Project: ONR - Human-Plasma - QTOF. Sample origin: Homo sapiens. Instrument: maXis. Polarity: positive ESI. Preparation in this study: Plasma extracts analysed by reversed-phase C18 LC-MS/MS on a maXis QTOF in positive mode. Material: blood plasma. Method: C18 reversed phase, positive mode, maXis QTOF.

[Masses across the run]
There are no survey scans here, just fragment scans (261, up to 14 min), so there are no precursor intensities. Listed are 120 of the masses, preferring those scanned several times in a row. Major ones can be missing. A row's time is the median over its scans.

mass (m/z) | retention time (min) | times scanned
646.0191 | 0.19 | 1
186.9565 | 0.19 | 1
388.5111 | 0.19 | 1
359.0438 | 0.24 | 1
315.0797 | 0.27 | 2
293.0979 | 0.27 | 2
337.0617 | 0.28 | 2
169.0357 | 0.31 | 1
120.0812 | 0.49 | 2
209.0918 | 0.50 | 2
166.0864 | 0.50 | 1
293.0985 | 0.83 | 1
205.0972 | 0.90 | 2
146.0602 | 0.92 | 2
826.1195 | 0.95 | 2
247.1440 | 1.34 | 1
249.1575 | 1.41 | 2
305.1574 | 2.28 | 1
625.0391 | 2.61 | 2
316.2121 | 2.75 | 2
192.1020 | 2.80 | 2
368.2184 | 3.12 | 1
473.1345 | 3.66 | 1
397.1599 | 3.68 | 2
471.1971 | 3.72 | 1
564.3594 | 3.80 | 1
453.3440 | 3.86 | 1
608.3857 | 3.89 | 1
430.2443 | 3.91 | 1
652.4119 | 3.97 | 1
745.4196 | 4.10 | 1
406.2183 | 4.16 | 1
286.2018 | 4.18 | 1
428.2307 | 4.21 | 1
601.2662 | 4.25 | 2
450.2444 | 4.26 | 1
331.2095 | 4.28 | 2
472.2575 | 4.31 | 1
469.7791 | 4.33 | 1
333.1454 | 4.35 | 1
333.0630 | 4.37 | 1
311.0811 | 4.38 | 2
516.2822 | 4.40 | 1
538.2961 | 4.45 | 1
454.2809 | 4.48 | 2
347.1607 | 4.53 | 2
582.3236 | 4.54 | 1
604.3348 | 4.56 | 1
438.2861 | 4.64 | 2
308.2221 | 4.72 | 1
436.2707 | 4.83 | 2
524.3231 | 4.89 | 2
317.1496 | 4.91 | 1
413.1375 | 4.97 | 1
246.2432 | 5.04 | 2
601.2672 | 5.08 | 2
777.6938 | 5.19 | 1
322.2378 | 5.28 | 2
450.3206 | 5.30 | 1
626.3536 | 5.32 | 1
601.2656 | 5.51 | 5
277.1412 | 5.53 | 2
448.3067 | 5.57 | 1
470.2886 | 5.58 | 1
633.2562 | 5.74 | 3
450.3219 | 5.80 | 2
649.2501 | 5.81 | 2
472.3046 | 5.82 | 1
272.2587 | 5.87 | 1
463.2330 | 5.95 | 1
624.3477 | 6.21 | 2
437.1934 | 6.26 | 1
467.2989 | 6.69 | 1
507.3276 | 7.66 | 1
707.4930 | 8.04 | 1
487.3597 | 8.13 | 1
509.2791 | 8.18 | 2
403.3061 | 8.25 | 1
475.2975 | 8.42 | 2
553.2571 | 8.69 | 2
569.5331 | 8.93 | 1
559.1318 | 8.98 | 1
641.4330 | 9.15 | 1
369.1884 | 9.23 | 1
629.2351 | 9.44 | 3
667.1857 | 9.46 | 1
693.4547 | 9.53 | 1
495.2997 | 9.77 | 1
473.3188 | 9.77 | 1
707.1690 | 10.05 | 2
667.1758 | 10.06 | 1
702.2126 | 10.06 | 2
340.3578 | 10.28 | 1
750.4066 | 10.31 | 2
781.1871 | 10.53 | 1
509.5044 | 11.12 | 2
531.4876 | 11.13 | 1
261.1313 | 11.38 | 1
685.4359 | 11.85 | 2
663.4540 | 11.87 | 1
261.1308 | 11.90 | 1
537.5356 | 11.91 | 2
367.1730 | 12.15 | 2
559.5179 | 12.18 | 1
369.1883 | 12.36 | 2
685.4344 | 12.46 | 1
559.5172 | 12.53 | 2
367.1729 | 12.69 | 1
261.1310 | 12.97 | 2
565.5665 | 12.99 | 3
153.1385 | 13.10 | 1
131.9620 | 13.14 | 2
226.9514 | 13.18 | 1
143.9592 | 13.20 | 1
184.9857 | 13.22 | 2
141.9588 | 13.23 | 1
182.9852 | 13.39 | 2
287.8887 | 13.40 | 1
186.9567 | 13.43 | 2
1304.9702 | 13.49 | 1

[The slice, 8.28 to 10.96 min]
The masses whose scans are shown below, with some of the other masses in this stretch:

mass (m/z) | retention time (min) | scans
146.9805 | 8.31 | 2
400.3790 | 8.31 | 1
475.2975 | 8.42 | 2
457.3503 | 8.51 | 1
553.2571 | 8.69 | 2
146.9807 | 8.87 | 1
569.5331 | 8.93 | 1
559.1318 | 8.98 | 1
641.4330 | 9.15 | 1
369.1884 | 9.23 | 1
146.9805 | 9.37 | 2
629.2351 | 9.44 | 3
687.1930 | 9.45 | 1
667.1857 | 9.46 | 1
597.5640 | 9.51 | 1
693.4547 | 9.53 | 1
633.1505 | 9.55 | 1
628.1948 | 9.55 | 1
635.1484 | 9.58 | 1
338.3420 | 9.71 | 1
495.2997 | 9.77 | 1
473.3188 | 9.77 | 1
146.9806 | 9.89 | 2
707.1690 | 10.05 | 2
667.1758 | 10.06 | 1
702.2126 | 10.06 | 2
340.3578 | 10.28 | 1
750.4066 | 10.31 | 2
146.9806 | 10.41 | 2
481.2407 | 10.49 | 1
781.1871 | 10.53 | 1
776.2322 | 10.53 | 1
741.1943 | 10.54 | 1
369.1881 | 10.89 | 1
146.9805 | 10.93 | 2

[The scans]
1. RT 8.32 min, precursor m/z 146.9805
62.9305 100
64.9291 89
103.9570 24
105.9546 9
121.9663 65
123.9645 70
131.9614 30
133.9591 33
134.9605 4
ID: Likely inorganic or metal-containing ion. Confidence 0.80.

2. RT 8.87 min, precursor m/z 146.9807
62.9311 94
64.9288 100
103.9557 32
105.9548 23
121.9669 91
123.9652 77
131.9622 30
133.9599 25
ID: Likely inorganic or metal-containing ion. Confidence 0.80.

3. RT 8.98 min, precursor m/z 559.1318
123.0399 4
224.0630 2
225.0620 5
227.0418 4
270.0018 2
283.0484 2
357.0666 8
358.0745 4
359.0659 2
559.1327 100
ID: Likely siloxane background ion. This scan alone may not settle the call. Confidence 0.93.

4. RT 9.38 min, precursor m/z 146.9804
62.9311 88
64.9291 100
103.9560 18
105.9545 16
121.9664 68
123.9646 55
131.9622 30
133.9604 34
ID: Likely inorganic or metal-containing ion. Confidence 0.80.

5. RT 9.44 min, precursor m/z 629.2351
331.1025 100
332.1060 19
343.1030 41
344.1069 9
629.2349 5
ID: Tentative formulas, best first: C31H37N2O12+ 0.15.

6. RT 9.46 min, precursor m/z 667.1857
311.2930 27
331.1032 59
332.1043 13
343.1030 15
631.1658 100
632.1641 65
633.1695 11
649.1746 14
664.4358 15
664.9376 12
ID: Precursor loses H2O to 649.1746, 2 H2O to 631.1658.

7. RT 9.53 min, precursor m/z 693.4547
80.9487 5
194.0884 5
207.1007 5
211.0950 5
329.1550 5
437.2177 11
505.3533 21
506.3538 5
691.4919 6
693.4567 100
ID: Composition C37H66NaO10+; not identified further. This scan alone may not settle the call.

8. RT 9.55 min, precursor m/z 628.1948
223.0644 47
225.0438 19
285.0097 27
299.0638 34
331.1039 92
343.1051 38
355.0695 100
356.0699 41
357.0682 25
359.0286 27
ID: Likely siloxane background ion. Confidence 0.95.

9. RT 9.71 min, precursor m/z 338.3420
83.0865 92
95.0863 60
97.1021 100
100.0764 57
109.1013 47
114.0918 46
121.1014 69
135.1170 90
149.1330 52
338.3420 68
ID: Ion C22H44NO+, likely [M+H]+ of C22H43NO; structure open. Confidence 0.97. Likely class: Fatty Acyls.
Peak formulas, by exact mass:
- m/z 338.3420 precursor
- m/z 149.1330 C11H17+
- m/z 135.1170 C10H15+
- m/z 121.1014 C9H13+
- m/z 114.0918 C6H12NO+
- m/z 109.1013 C8H13+
- m/z 100.0764 C5H10NO+
- m/z 97.1021 C7H13+
- m/z 95.0863 C7H11+
- m/z 83.0865 C6H11+

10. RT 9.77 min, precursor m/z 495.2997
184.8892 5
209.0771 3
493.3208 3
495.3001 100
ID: Best ion formula, uncertain: C33H39N2O2+. This scan alone may not settle the call.

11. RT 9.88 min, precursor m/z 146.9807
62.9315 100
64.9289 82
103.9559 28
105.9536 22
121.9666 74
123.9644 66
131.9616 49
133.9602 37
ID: Likely inorganic or metal-containing ion. Confidence 0.80.

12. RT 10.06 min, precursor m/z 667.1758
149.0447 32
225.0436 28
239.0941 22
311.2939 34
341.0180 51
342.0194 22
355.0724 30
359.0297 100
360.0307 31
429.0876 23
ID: Likely siloxane background ion. Confidence 0.95.

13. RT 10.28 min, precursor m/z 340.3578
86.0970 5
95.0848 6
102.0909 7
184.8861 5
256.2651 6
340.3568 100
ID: Ion C22H46NO+, likely [M+H]+ of C22H45NO; structure open. Confidence 0.76.
Peak formulas, by exact mass:
- m/z 340.3568 precursor
- m/z 256.2651 C16H34NO+ loss of C6H12
- m/z 102.0909 C5H12NO+
- m/z 95.0848 C7H11+
- m/z 86.0970 C5H12N+

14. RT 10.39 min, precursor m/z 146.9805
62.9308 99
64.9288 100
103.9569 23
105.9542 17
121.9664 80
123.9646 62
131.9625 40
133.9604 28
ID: Likely inorganic or metal-containing ion. Confidence 0.80.

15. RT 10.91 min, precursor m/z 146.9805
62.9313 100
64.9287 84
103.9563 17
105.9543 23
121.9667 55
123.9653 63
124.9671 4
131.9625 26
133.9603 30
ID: Likely inorganic or metal-containing ion. Confidence 0.80.

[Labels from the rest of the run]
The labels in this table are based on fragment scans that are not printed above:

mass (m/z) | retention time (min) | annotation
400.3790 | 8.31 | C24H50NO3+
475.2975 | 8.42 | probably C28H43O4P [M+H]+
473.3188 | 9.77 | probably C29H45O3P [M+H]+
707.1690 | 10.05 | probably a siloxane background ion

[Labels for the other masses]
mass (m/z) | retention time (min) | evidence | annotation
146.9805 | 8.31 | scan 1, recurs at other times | probably an inorganic or metal-containing ion (perhaps background, or a peak's tail)
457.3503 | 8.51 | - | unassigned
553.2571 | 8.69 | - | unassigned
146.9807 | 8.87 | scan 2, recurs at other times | probably an inorganic or metal-containing ion (perhaps background, or a peak's tail)
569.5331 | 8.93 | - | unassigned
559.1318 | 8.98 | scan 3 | probably a siloxane background ion
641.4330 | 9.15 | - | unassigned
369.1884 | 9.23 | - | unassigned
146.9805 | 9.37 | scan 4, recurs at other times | probably an inorganic or metal-containing ion (perhaps background, or a peak's tail)
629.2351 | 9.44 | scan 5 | unassigned
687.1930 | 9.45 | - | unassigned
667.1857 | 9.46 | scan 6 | unassigned
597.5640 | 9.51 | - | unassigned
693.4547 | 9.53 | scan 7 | probably C37H66NaO10+
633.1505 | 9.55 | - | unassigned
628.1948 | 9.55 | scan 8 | probably a siloxane background ion
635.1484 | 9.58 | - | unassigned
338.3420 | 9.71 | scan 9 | probably C22H43NO [M+H]+
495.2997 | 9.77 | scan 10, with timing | tentatively C33H39N2O2+, though it may just be [M+Na]+ of the molecule that gives 473.3188 (C29H45O3P)
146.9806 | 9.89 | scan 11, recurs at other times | probably an inorganic or metal-containing ion (perhaps background, or a peak's tail)
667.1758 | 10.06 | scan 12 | probably a siloxane background ion
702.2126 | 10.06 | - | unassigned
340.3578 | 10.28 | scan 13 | probably C22H45NO [M+H]+
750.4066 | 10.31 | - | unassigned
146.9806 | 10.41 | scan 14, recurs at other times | probably an inorganic or metal-containing ion (perhaps background, or a peak's tail)
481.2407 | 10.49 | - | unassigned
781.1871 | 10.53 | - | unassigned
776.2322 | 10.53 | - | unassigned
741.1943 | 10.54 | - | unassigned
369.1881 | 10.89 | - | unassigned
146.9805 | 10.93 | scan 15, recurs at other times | probably an inorganic or metal-containing ion (perhaps background, or a peak's tail)